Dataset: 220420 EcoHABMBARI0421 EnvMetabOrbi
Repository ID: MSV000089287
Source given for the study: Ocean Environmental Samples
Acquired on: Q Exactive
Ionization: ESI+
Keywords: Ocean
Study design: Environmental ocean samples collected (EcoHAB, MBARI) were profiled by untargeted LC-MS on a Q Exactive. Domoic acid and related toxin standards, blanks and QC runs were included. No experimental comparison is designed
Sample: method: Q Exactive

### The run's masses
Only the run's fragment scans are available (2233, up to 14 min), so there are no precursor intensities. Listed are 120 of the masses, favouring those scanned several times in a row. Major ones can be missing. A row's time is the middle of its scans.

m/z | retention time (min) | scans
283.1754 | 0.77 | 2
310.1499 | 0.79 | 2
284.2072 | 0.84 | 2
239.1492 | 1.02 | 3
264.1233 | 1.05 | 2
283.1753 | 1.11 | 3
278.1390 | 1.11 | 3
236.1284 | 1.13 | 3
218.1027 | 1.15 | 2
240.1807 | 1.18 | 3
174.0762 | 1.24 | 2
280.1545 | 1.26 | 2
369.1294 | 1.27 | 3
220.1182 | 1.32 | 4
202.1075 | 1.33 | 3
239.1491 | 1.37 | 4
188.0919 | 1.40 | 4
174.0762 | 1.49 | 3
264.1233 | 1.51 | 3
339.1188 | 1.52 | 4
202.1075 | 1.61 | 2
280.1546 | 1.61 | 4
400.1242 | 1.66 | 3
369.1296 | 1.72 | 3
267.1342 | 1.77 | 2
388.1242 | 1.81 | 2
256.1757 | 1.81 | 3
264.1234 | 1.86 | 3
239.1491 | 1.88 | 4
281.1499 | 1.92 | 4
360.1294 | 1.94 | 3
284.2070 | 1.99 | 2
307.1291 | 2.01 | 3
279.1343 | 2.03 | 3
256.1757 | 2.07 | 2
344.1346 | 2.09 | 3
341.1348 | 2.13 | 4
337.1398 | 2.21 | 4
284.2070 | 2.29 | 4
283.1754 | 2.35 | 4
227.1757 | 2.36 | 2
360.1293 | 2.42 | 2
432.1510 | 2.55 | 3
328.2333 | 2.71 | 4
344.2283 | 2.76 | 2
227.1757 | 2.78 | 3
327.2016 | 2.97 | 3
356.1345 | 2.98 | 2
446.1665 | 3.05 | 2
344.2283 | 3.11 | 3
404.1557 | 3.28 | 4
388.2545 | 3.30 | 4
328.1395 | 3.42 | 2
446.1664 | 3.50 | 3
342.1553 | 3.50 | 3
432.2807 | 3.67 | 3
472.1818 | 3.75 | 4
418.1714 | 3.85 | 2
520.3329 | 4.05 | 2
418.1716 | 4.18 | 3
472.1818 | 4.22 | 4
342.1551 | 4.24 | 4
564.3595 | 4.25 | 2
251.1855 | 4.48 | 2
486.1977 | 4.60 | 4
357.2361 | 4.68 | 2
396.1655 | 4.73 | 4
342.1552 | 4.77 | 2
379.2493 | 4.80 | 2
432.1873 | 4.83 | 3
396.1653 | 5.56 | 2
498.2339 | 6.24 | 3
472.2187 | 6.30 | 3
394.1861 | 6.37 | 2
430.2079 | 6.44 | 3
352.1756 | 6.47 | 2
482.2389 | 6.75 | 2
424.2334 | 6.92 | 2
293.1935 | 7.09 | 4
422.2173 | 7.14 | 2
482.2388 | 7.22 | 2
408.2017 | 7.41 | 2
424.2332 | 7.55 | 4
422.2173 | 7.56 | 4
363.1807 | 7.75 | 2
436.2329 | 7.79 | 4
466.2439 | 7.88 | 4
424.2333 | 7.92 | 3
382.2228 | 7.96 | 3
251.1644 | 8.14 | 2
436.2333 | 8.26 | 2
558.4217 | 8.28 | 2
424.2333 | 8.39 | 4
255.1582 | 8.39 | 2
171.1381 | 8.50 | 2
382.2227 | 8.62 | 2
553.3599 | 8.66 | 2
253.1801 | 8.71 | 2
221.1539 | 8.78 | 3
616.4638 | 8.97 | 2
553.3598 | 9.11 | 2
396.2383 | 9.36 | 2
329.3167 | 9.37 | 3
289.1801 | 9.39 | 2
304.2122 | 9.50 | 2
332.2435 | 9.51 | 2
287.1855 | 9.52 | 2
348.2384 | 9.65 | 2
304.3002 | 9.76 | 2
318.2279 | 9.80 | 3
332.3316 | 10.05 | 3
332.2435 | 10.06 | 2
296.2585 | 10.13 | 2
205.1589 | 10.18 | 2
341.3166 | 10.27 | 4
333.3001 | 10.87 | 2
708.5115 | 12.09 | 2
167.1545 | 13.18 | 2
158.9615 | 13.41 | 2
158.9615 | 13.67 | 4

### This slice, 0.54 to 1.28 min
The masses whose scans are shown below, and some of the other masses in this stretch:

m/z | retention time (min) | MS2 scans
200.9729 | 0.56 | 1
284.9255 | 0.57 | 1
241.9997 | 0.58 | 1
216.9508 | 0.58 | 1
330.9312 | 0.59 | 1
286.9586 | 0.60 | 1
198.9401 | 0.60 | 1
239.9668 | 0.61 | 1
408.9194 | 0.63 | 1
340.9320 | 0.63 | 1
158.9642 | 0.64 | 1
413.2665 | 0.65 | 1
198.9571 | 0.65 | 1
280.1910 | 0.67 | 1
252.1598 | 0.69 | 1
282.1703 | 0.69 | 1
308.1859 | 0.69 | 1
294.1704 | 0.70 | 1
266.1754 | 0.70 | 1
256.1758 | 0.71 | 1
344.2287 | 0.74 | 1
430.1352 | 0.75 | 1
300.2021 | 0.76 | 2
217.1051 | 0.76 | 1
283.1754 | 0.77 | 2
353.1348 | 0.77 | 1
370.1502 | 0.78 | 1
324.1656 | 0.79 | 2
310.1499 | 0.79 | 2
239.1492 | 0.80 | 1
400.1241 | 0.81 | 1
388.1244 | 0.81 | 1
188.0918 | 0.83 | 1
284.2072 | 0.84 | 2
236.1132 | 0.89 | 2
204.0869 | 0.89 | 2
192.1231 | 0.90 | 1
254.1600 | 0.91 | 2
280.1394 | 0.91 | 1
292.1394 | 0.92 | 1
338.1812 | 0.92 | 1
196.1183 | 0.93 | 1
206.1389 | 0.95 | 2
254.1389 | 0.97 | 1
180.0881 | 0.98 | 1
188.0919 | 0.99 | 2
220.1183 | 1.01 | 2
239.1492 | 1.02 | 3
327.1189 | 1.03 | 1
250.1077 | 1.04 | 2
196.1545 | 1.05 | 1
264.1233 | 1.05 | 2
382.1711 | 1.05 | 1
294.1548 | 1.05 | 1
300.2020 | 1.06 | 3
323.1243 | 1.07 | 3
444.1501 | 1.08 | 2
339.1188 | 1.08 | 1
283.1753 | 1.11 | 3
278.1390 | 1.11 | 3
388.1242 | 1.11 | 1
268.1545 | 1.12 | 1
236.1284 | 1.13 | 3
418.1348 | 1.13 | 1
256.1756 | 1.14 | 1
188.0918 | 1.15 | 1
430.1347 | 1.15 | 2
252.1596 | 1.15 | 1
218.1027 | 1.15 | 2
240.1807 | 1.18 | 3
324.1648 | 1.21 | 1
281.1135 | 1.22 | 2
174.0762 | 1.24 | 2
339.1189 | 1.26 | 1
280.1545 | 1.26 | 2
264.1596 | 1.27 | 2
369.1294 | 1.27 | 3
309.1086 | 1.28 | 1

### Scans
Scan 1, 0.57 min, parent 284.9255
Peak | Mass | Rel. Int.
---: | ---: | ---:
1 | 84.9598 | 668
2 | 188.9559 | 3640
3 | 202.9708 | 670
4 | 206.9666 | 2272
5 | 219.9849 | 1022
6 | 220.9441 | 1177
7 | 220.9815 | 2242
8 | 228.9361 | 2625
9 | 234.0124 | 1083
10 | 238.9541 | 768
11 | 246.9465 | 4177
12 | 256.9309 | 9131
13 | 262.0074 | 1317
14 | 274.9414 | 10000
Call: Likely inorganic or metal-containing ion. (p = 0.80)

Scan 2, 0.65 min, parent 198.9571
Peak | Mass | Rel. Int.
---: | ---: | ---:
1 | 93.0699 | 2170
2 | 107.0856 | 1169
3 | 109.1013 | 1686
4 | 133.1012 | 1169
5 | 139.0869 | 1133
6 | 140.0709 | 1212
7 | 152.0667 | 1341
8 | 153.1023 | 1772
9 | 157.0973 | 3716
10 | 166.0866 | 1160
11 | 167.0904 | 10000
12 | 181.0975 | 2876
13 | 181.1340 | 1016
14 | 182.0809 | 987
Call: Unassigned.

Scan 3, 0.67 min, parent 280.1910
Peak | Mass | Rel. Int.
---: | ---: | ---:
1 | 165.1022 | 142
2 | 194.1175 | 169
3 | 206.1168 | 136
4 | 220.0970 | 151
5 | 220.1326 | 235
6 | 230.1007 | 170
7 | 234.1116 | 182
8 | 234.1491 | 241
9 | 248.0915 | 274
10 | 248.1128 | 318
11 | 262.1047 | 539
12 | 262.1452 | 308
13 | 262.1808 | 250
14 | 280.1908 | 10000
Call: Mass differences fit H2O to 262.1808, C2H6O to 234.1491.

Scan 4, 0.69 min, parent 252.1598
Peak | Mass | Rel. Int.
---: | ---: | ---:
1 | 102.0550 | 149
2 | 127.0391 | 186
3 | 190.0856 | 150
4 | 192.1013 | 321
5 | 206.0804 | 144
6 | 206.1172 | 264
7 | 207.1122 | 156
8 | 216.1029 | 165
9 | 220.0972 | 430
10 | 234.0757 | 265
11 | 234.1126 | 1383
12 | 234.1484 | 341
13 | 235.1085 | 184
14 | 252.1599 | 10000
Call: Tentative composition C14H22NO3+.

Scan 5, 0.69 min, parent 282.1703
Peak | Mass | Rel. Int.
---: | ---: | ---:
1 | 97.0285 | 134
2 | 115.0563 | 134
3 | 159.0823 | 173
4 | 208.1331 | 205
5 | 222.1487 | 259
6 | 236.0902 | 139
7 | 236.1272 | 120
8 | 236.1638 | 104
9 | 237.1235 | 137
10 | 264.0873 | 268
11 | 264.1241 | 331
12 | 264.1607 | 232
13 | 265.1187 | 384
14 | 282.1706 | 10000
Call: Composition C15H24NO4+; not identified further. A better scan would help confirm this.

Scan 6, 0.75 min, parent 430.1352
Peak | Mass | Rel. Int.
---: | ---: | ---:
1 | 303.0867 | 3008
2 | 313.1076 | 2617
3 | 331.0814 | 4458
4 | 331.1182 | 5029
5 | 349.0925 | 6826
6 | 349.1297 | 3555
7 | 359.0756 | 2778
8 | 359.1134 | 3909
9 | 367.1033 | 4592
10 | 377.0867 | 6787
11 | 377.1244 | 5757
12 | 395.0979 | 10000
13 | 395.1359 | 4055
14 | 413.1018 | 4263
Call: C18H24NO11+; most likely C18H20O11 as [M+NH4]+. No structure assigned. (p = 0.95).
Peaks: m/z 303.0867 C16H15O6+; m/z 331.0814 C17H15O7+; m/z 349.0925 C17H17O8+; m/z 359.0756 C18H15O8+; m/z 367.1033 C17H19O9+; m/z 377.0867 C18H17O9+; m/z 395.0979 C18H19O10+

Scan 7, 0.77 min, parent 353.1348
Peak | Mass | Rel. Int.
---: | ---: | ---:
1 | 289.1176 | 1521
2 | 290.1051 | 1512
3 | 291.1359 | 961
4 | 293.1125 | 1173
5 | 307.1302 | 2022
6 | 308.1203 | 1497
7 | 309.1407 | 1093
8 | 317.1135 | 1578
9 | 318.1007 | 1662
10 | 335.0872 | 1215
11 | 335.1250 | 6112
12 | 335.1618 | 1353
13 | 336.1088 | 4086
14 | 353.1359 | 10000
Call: Composition C16H21N2O7+; not identified further. (p = 0.94).
Candidates for C16H17NO7 [M+NH4]+, with the chance of each: CC(=O)N1Cc2c(cc3c(c2O)OCO3)C2=CC(O)C(O)C(O)C21 (0.06); Salfredin A7, CC(C(=O)O)C1Cc2c(cc3c(c2O)CN(C(C)C(=O)O)C3=O)O1 (0.06); CCN1C(=O)c2c(cc3c(c2O)OCO3)C2=CC(O)C(O)C(O)C21 (0.04); other (0.84)
Peaks: m/z 307.1302 C15H19N2O5+; m/z 317.1135 C16H17N2O5+; m/z 335.1250 C16H19N2O6+; m/z 336.1088 C16H18NO7+; m/z 353.1359 C16H21N2O7+ precursor

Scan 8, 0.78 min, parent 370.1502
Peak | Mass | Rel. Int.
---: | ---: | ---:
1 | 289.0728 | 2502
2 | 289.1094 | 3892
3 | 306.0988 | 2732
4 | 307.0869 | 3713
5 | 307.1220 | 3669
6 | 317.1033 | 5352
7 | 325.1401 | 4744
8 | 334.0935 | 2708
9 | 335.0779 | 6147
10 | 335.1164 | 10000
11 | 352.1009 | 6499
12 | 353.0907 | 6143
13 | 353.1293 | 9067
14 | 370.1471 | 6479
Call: No annotation.

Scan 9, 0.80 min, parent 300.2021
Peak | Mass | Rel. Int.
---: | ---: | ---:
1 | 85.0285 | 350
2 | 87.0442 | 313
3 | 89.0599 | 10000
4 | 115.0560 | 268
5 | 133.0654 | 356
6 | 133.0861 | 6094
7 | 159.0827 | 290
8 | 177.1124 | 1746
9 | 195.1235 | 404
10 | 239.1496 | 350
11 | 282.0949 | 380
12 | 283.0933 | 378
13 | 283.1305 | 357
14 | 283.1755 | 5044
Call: C12H26O7, seen as [M+NH4]+; assigned to Hexaethylene glycol, OCCOCCOCCOCCOCCOCCO. (p = 0.93). Class: Organooxygen compounds.
Candidates for C12H26O7 [M+NH4]+, with the chance of each: Hexaethylene glycol, OCCOCCOCCOCCOCCOCCO (0.93); other (0.07)
Peaks: m/z 89.0599 C4H9O2+; m/z 133.0861 C6H13O3+; m/z 195.1235 C8H19O5+; m/z 283.1755 C12H27O7+

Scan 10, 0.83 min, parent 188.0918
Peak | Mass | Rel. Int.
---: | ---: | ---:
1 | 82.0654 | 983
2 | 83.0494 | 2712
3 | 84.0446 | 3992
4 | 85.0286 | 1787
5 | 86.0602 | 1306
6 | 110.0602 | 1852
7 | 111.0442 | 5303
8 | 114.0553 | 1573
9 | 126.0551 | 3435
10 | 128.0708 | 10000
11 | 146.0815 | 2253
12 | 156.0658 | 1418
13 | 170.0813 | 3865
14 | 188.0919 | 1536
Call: Composition C8H14NO4+; not identified further. (p = 1.00). Class: Organooxygen compounds.
Peaks: m/z 82.0654 C5H8N+; m/z 83.0494 C5H7O+; m/z 84.0446 C4H6NO+; m/z 85.0286 C4H5O2+; m/z 86.0602 C4H8NO+; m/z 110.0602 C6H8NO+; m/z 111.0442 C6H7O2+; m/z 114.0553 C5H8NO2+; m/z 126.0551 C6H8NO2+; m/z 128.0708 C6H10NO2+; m/z 146.0815 C6H12NO3+; m/z 156.0658 C7H10NO3+; m/z 170.0813 C8H12NO3+; m/z 188.0919 C8H14NO4+ precursor

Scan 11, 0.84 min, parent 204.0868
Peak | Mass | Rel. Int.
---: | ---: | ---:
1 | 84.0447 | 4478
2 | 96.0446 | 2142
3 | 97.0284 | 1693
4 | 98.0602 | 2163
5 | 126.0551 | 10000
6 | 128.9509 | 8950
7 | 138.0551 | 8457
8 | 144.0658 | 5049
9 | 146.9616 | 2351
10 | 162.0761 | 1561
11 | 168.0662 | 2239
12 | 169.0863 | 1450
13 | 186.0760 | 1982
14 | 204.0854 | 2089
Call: Composition C8H14NO5+; not identified further. May be an in-source fragment. (p = 1.00).
Peaks: m/z 84.0447 C4H6NO+; m/z 96.0446 C5H6NO+; m/z 97.0284 C5H5O2+; m/z 98.0602 C5H8NO+; m/z 126.0551 C6H8NO2+; m/z 138.0551 C7H8NO2+; m/z 144.0658 C6H10NO3+; m/z 162.0761 C6H12NO4+; m/z 168.0662 C8H10NO3+; m/z 186.0760 C8H12NO4+; m/z 204.0854 C8H14NO5+ precursor

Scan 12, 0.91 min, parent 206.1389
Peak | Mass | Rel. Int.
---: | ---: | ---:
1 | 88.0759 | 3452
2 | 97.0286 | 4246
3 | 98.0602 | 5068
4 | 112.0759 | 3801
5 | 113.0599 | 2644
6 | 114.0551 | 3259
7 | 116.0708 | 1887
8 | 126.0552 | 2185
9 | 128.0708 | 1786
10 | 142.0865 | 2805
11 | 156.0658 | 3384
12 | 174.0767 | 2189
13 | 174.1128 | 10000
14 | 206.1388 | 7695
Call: Composition C9H20NO4+; not identified further. (p = 1.00).
Peaks: m/z 88.0759 C4H10NO+; m/z 97.0286 C5H5O2+; m/z 98.0602 C5H8NO+; m/z 112.0759 C6H10NO+; m/z 113.0599 C6H9O2+; m/z 116.0708 C5H10NO2+; m/z 126.0552 C6H8NO2+; m/z 128.0708 C6H10NO2+; m/z 142.0865 C7H12NO2+; m/z 174.1128 C8H16NO3+; m/z 206.1388 C9H20NO4+ precursor

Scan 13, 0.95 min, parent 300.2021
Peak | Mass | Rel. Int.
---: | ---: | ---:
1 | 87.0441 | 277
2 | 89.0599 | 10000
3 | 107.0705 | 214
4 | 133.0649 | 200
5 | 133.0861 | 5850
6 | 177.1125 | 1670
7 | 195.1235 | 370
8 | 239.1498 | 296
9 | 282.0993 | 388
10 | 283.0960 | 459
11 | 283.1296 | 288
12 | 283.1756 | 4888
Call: C12H26O7, seen as [M+NH4]+; assigned to Hexaethylene glycol, OCCOCCOCCOCCOCCOCCO. (p = 0.94). Class: Organooxygen compounds.
Candidates for C12H26O7 [M+NH4]+, with the chance of each: Hexaethylene glycol, OCCOCCOCCOCCOCCOCCO (0.94); other (0.06)
Peaks: m/z 89.0599 C4H9O2+; m/z 133.0861 C6H13O3+; m/z 283.1756 C12H27O7+

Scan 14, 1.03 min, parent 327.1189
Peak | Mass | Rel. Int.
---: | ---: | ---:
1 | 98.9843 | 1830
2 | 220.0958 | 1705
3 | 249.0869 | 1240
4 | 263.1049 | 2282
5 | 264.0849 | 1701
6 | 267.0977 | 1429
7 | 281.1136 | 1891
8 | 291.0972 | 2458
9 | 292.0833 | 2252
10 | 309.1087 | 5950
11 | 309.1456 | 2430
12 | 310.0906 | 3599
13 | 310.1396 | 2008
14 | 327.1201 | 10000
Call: Composition C14H19N2O7+; not identified further. (p = 0.92).
Peaks: m/z 249.0869 C12H13N2O4+; m/z 267.0977 C12H15N2O5+; m/z 281.1136 C13H17N2O5+; m/z 291.0972 C14H15N2O5+; m/z 309.1087 C14H17N2O6+; m/z 327.1201 C14H19N2O7+ precursor

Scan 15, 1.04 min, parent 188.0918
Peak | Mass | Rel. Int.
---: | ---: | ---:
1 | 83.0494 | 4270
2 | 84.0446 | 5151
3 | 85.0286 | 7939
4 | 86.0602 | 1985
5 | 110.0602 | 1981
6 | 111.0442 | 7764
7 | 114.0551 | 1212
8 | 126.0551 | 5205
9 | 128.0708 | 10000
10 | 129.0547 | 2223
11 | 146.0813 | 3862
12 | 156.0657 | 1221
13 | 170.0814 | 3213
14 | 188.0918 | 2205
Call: Composition C8H14NO4+; not identified further. (p = 1.00). Class: Organooxygen compounds. May be an in-source fragment.
Peaks: m/z 83.0494 C5H7O+; m/z 84.0446 C4H6NO+; m/z 85.0286 C4H5O2+; m/z 86.0602 C4H8NO+; m/z 110.0602 C6H8NO+; m/z 111.0442 C6H7O2+; m/z 114.0551 C5H8NO2+; m/z 126.0551 C6H8NO2+; m/z 128.0708 C6H10NO2+; m/z 129.0547 C6H9O3+; m/z 146.0813 C6H12NO3+; m/z 156.0657 C7H10NO3+; m/z 170.0814 C8H12NO3+; m/z 188.0918 C8H14NO4+ precursor

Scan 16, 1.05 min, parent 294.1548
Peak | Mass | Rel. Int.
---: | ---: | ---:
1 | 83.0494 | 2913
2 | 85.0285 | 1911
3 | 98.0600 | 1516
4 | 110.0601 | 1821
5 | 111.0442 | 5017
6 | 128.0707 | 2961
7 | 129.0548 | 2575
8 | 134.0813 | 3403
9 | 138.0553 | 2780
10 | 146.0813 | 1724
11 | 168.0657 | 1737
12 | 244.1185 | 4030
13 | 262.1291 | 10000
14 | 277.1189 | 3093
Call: C12H24NO7+; most likely C12H23NO7 as [M+H]+. No structure assigned. (p = 0.74).
Peaks: m/z 83.0494 C5H7O+; m/z 85.0285 C4H5O2+; m/z 98.0600 C5H8NO+; m/z 110.0601 C6H8NO+; m/z 111.0442 C6H7O2+; m/z 128.0707 C6H10NO2+; m/z 129.0548 C6H9O3+; m/z 134.0813 C5H12NO3+; m/z 138.0553 C7H8NO2+; m/z 146.0813 C6H12NO3+; m/z 244.1185 C11H18NO5+; m/z 262.1291 C11H20NO6+

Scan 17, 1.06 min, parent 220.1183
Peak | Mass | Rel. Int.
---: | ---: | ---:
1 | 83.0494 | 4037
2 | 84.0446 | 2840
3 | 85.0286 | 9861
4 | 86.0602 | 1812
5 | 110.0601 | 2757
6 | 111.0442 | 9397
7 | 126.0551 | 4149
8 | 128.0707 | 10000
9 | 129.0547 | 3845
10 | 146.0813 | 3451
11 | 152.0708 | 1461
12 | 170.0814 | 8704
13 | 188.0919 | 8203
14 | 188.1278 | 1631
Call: C9H18NO5+; most likely C9H17NO5 as [M+H]+. No structure assigned. (p = 0.98).
Peaks: m/z 83.0494 C5H7O+; m/z 84.0446 C4H6NO+; m/z 85.0286 C4H5O2+; m/z 86.0602 C4H8NO+; m/z 110.0601 C6H8NO+; m/z 111.0442 C6H7O2+; m/z 126.0551 C6H8NO2+; m/z 128.0707 C6H10NO2+; m/z 129.0547 C6H9O3+; m/z 146.0813 C6H12NO3+; m/z 152.0708 C8H10NO2+; m/z 170.0814 C8H12NO3+; m/z 188.0919 C8H14NO4+

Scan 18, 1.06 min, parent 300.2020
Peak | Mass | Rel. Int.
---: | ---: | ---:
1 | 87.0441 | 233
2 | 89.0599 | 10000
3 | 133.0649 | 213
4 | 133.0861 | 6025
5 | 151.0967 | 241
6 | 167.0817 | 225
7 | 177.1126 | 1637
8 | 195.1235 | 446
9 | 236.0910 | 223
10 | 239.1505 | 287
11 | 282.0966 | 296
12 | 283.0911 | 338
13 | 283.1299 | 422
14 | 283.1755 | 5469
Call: C12H26O7, seen as [M+NH4]+; assigned to Hexaethylene glycol, OCCOCCOCCOCCOCCOCCO. (p = 0.94). Class: Organooxygen compounds.
Candidates for C12H26O7 [M+NH4]+, with the chance of each: Hexaethylene glycol, OCCOCCOCCOCCOCCOCCO (0.94); other (0.06)
Peaks: m/z 89.0599 C4H9O2+; m/z 133.0861 C6H13O3+; m/z 195.1235 C8H19O5+; m/z 283.1755 C12H27O7+

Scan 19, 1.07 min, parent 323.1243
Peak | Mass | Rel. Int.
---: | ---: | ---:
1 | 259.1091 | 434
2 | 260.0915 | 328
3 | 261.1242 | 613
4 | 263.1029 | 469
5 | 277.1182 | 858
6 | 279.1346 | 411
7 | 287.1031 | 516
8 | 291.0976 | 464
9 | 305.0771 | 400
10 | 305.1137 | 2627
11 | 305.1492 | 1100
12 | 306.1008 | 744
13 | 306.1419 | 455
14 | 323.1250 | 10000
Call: Composition C15H19N2O6+; not identified further. (p = 0.99).
Peaks: m/z 260.0915 C14H14NO4+; m/z 261.1242 C14H17N2O3+; m/z 263.1029 C13H15N2O4+; m/z 277.1182 C14H17N2O4+; m/z 279.1346 C14H19N2O4+; m/z 287.1031 C15H15N2O4+; m/z 291.0976 C14H15N2O5+; m/z 305.1137 C15H17N2O5+; m/z 323.1250 C15H19N2O6+ precursor

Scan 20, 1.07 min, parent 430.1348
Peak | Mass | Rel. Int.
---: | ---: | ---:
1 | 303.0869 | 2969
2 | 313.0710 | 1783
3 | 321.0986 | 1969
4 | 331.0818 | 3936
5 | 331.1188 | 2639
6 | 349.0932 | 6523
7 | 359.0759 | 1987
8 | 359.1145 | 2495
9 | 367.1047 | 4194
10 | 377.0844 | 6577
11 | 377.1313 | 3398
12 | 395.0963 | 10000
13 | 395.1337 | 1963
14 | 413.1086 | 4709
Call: Composition C18H24NO11+; not identified further. (p = 0.99).
Peaks: m/z 303.0869 C16H15O6+; m/z 313.0710 C17H13O6+; m/z 331.0818 C17H15O7+; m/z 349.0932 C17H17O8+; m/z 359.0759 C18H15O8+; m/z 377.1313 C15H23NO10+•; m/z 413.1086 C18H21O11+

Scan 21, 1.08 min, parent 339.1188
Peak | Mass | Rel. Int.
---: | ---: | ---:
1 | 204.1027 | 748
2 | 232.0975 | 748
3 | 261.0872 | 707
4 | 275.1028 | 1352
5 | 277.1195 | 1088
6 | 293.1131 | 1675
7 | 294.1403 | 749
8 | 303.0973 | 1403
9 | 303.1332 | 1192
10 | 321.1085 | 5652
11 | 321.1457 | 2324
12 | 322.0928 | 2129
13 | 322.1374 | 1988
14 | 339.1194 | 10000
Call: C15H19N2O7+; most likely C15H18N2O7 as [M+H]+. No structure assigned. (p = 0.86).
Peaks: m/z 204.1027 C12H14NO2+; m/z 232.0975 C13H14NO3+; m/z 261.0872 C13H13N2O4+; m/z 275.1028 C14H15N2O4+; m/z 277.1195 C14H17N2O4+; m/z 293.1131 C14H17N2O5+; m/z 303.0973 C15H15N2O5+; m/z 321.1085 C15H17N2O6+; m/z 322.0928 C15H16NO7+; m/z 339.1194 C15H19N2O7+ precursor

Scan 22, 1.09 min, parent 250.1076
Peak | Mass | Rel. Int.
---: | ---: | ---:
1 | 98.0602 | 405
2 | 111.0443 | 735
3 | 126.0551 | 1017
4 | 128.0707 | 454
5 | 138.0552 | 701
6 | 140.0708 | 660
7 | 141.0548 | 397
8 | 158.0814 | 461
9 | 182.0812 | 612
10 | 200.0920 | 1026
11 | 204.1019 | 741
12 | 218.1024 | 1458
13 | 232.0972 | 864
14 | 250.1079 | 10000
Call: Composition C13H16NO4+; not identified further. (p = 0.99).
Peaks: m/z 98.0602 C5H8NO+; m/z 111.0443 C6H7O2+; m/z 126.0551 C6H8NO2+; m/z 128.0707 C6H10NO2+; m/z 138.0552 C7H8NO2+; m/z 140.0708 C7H10NO2+; m/z 141.0548 C7H9O3+; m/z 158.0814 C7H12NO3+; m/z 182.0812 C9H12NO3+; m/z 200.0920 C9H14NO4+; m/z 204.1019 C12H14NO2+; m/z 232.0972 C13H14NO3+; m/z 250.1079 C13H16NO4+ precursor

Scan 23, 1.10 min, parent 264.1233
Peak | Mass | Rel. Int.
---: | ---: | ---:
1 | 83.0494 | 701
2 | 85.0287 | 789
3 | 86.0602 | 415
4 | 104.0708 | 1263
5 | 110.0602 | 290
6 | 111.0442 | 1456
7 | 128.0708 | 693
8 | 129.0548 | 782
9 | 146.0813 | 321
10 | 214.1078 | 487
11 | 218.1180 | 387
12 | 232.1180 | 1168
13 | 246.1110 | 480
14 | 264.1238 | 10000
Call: Composition C14H18NO4+; not identified further. (p = 1.00).
Peaks: m/z 83.0494 C5H7O+; m/z 85.0287 C4H5O2+; m/z 86.0602 C4H8NO+; m/z 104.0708 C4H10NO2+; m/z 110.0602 C6H8NO+; m/z 111.0442 C6H7O2+; m/z 128.0708 C6H10NO2+; m/z 129.0548 C6H9O3+; m/z 146.0813 C6H12NO3+; m/z 214.1078 C10H16NO4+; m/z 218.1180 C13H16NO2+; m/z 264.1238 C14H18NO4+ precursor

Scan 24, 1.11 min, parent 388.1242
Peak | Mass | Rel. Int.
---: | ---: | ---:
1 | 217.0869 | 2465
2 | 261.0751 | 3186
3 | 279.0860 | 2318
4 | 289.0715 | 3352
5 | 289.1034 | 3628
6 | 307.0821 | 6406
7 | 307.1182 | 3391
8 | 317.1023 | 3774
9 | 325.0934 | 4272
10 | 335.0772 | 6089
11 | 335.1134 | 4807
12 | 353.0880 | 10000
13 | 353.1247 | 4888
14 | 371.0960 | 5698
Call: C16H22NO10+; most likely C16H18O10 as [M+NH4]+. No structure assigned. (p = 0.93).
Peaks: m/z 217.0869 C13H13O3+; m/z 279.0860 C14H15O6+; m/z 289.0715 C15H13O6+; m/z 307.0821 C15H15O7+; m/z 335.0772 C16H15O8+; m/z 353.0880 C16H17O9+

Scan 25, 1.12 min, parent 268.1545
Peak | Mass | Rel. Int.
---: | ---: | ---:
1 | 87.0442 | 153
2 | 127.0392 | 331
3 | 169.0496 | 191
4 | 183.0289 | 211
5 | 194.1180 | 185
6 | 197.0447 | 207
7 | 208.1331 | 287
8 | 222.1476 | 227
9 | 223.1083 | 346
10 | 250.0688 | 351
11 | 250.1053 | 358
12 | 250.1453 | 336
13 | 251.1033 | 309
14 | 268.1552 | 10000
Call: Tentative composition C14H22NO4+. (p = 0.72).
Peaks: m/z 87.0442 C4H7O2+; m/z 127.0392 C6H7O3+; m/z 169.0496 C8H9O4+; m/z 194.1180 C11H16NO2+; m/z 208.1331 C12H18NO2+; m/z 268.1552 C14H22NO4+ precursor

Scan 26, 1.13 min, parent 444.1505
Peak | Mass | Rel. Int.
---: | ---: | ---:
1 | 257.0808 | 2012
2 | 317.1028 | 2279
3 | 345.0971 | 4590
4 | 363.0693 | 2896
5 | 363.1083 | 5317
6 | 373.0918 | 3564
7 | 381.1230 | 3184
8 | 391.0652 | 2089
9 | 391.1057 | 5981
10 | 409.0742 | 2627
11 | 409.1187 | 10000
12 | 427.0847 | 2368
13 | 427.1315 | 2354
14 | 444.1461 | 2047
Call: C19H26NO11+; most likely C19H22O11 as [M+NH4]+. No structure assigned. (p = 0.93).
Peaks: m/z 317.1028 C17H17O6+; m/z 345.0971 C18H17O7+; m/z 363.1083 C18H19O8+; m/z 373.0918 C19H17O8+; m/z 444.1461 C19H26NO11+ precursor

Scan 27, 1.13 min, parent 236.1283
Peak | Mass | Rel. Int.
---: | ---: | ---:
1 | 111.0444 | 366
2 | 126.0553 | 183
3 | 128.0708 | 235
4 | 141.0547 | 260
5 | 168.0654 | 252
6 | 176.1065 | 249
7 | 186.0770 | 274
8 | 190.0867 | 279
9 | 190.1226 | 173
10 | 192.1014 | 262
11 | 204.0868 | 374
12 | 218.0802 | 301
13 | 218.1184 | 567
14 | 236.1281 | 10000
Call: Composition C13H18NO3+; not identified further. (p = 1.00).
Peaks: m/z 111.0444 C6H7O2+; m/z 126.0553 C6H8NO2+; m/z 128.0708 C6H10NO2+; m/z 141.0547 C7H9O3+; m/z 168.0654 C8H10NO3+; m/z 176.1065 C11H14NO+; m/z 190.0867 C11H12NO2+; m/z 190.1226 C12H16NO+; m/z 192.1014 C11H14NO2+; m/z 218.1184 C13H16NO2+; m/z 236.1281 C13H18NO3+ precursor

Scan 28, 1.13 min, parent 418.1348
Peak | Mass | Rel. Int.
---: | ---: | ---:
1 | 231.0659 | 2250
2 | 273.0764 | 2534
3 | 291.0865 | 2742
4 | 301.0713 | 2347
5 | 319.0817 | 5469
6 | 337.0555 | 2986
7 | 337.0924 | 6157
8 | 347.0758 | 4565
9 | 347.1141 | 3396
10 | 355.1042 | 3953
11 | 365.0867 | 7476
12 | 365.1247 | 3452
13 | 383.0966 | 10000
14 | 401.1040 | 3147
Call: Tentative composition C17H24NO11+. (p = 0.85).
Peaks: m/z 273.0764 C15H13O5+; m/z 291.0865 C15H15O6+; m/z 301.0713 C16H13O6+; m/z 319.0817 C16H15O7+; m/z 337.0555 C15H13O9+; m/z 337.0924 C16H17O8+; m/z 347.0758 C17H15O8+; m/z 365.0867 C17H17O9+; m/z 383.0966 C17H19O10+

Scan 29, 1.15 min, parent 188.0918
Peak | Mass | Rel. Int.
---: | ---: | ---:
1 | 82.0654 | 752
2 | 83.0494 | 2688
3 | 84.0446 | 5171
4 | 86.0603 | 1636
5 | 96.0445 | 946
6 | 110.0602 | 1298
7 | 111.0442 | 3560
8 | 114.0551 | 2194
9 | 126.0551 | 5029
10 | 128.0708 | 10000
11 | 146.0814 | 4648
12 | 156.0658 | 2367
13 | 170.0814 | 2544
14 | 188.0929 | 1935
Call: Composition C8H14NO4+; not identified further. (p = 1.00). Class: Organooxygen compounds. May be an in-source fragment.
Peaks: m/z 82.0654 C5H8N+; m/z 83.0494 C5H7O+; m/z 84.0446 C4H6NO+; m/z 86.0603 C4H8NO+; m/z 96.0445 C5H6NO+; m/z 110.0602 C6H8NO+; m/z 111.0442 C6H7O2+; m/z 114.0551 C5H8NO2+; m/z 126.0551 C6H8NO2+; m/z 128.0708 C6H10NO2+; m/z 146.0814 C6H12NO3+; m/z 156.0658 C7H10NO3+; m/z 170.0814 C8H12NO3+; m/z 188.0929 C8H14NO4+ precursor

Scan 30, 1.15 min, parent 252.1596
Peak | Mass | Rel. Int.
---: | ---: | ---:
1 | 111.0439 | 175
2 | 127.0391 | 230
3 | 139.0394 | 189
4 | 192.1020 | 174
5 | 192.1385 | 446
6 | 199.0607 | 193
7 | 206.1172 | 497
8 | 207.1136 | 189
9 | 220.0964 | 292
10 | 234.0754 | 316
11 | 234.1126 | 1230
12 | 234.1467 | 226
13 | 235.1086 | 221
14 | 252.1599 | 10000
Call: Tentative composition C14H22NO3+.

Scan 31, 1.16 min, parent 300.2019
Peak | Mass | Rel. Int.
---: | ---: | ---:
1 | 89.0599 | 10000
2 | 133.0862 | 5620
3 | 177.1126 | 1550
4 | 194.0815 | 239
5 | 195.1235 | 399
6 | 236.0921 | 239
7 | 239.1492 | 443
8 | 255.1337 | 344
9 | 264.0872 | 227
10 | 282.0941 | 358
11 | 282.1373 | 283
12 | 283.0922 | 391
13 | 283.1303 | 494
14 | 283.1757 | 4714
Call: C12H26O7, seen as [M+NH4]+; assigned to Hexaethylene glycol, OCCOCCOCCOCCOCCOCCO. (p = 0.93). Class: Organooxygen compounds.
Candidates for C12H26O7 [M+NH4]+, with the chance of each: Hexaethylene glycol, OCCOCCOCCOCCOCCOCCO (0.93); other (0.07)
Peaks: m/z 89.0599 C4H9O2+; m/z 133.0862 C6H13O3+; m/z 239.1492 C10H23O6+; m/z 283.1757 C12H27O7+

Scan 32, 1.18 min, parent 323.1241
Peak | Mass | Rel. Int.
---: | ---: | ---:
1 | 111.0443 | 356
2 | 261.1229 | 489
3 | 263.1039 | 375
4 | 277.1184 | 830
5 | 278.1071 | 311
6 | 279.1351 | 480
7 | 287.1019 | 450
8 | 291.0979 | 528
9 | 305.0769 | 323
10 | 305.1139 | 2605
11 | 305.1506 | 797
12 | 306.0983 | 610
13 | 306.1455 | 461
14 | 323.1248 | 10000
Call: Composition C15H19N2O6+; not identified further. (p = 0.99).
Peaks: m/z 111.0443 C6H7O2+; m/z 261.1229 C14H17N2O3+; m/z 263.1039 C13H15N2O4+; m/z 277.1184 C14H17N2O4+; m/z 279.1351 C14H19N2O4+; m/z 291.0979 C14H15N2O5+; m/z 305.1139 C15H17N2O5+; m/z 306.0983 C15H16NO6+; m/z 323.1248 C15H19N2O6+ precursor

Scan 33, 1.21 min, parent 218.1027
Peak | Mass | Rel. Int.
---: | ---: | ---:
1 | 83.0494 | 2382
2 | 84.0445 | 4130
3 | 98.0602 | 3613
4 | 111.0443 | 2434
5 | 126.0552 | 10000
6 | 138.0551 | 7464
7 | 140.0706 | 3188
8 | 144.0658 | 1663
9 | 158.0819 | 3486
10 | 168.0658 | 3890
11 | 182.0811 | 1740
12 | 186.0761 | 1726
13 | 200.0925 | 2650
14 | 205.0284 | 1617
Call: Composition C9H16NO5+; not identified further. (p = 1.00).
Peaks: m/z 83.0494 C5H7O+; m/z 84.0445 C4H6NO+; m/z 98.0602 C5H8NO+; m/z 111.0443 C6H7O2+; m/z 126.0552 C6H8NO2+; m/z 138.0551 C7H8NO2+; m/z 140.0706 C7H10NO2+; m/z 144.0658 C6H10NO3+; m/z 158.0819 C7H12NO3+; m/z 168.0658 C8H10NO3+; m/z 182.0811 C9H12NO3+; m/z 186.0761 C8H12NO4+; m/z 200.0925 C9H14NO4+

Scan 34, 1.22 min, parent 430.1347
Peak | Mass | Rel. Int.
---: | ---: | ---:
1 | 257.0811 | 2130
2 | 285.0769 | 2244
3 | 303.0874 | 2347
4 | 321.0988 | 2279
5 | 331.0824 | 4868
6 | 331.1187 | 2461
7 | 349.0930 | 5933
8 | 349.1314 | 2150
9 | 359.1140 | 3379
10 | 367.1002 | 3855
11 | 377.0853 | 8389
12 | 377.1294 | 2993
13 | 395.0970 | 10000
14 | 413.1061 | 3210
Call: C18H24NO11+; most likely C18H20O11 as [M+NH4]+. No structure assigned. (p = 0.92).
Peaks: m/z 257.0811 C15H13O4+; m/z 285.0769 C16H13O5+; m/z 303.0874 C16H15O6+; m/z 331.0824 C17H15O7+; m/z 349.0930 C17H17O8+; m/z 395.0970 C18H19O10+

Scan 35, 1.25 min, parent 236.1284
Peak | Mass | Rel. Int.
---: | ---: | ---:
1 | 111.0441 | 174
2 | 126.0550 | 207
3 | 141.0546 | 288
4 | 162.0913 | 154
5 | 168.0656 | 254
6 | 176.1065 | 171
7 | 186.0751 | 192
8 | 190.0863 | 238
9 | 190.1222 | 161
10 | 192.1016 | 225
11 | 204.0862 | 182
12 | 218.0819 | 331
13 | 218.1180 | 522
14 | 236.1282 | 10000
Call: Composition C13H18NO3+; not identified further. (p = 1.00).
Peaks: m/z 111.0441 C6H7O2+; m/z 126.0550 C6H8NO2+; m/z 141.0546 C7H9O3+; m/z 162.0913 C10H12NO+; m/z 168.0656 C8H10NO3+; m/z 176.1065 C11H14NO+; m/z 190.0863 C11H12NO2+; m/z 190.1222 C12H16NO+; m/z 192.1016 C11H14NO2+; m/z 218.1180 C13H16NO2+; m/z 236.1282 C13H18NO3+ precursor

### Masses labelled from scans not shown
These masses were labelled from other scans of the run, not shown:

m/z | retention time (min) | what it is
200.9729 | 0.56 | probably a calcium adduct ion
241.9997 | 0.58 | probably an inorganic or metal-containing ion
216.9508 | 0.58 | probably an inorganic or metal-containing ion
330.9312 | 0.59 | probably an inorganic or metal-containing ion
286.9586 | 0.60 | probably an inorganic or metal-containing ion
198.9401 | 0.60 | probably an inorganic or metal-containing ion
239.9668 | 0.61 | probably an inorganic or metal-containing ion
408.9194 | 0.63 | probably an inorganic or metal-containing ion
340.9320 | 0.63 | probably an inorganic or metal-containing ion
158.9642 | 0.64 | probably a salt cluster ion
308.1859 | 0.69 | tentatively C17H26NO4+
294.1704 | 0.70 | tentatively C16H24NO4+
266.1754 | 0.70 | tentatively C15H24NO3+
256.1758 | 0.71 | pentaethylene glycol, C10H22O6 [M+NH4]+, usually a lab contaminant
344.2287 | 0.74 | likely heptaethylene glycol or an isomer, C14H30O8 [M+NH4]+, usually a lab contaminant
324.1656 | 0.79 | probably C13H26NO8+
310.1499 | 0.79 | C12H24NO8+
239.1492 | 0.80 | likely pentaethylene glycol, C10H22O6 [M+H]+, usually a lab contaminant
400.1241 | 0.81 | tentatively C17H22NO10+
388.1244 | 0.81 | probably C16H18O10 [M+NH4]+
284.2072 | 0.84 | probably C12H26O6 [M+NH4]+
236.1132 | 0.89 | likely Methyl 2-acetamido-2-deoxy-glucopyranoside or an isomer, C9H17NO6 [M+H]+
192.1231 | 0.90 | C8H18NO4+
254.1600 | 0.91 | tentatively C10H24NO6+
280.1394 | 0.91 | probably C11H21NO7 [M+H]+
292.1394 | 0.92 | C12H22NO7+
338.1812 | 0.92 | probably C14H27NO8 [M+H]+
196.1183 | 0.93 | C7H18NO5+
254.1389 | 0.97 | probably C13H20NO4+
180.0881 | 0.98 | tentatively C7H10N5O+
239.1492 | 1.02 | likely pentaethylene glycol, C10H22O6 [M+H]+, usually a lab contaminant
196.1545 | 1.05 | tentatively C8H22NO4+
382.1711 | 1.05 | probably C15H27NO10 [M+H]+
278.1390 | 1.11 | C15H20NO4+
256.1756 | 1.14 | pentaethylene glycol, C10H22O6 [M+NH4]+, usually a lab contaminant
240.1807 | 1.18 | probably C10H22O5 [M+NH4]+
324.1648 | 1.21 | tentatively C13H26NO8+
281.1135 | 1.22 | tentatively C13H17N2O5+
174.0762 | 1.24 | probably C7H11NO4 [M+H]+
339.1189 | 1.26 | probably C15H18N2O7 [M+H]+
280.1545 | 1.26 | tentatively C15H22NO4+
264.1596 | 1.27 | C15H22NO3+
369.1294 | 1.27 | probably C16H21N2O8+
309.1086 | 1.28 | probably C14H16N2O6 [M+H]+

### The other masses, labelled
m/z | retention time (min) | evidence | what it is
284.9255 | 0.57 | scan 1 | probably an inorganic or metal-containing ion
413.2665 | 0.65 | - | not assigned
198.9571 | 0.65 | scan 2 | not assigned
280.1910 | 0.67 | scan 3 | not assigned
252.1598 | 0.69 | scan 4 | tentatively C14H22NO3+
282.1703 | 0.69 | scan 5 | probably C15H24NO4+
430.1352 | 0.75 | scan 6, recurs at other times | probably C18H20O11 [M+NH4]+ (perhaps background, or a peak's tail)
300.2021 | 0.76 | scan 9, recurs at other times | Hexaethylene glycol, C12H26O7 [M+NH4]+, usually a lab contaminant (perhaps background, or a peak's tail)
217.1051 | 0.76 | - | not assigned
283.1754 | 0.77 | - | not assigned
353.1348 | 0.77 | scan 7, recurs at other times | C16H21N2O7+ (perhaps background, or a peak's tail)
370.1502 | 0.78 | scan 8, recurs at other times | not assigned (perhaps background, or a peak's tail)
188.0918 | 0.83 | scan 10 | C8H14NO4+
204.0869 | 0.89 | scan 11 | C8H14NO5+
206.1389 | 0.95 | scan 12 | C9H20NO4+
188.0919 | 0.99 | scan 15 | C8H14NO4+
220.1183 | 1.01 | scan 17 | probably C9H17NO5 [M+H]+
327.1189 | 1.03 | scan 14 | C14H19N2O7+
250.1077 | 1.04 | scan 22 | C13H16NO4+
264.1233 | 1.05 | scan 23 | C14H18NO4+
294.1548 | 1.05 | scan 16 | probably C12H23NO7 [M+H]+
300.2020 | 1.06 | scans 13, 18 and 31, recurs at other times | Hexaethylene glycol, C12H26O7 [M+NH4]+, usually a lab contaminant (perhaps background, or a peak's tail)
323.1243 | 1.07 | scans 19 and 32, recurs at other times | C15H19N2O6+ (perhaps background, or a peak's tail)
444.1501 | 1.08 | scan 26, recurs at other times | probably C19H22O11 [M+NH4]+ (perhaps background, or a peak's tail)
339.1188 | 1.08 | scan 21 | probably C15H18N2O7 [M+H]+
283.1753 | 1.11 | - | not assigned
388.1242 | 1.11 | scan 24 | probably C16H18O10 [M+NH4]+
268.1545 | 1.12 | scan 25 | tentatively C14H22NO4+
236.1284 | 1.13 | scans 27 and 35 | C13H18NO3+
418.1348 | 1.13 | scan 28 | tentatively C17H24NO11+
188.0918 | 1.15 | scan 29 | C8H14NO4+
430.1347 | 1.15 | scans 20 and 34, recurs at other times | probably C18H20O11 [M+NH4]+ (perhaps background, or a peak's tail)
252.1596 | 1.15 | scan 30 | tentatively C14H22NO3+
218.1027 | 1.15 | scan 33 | C9H16NO5+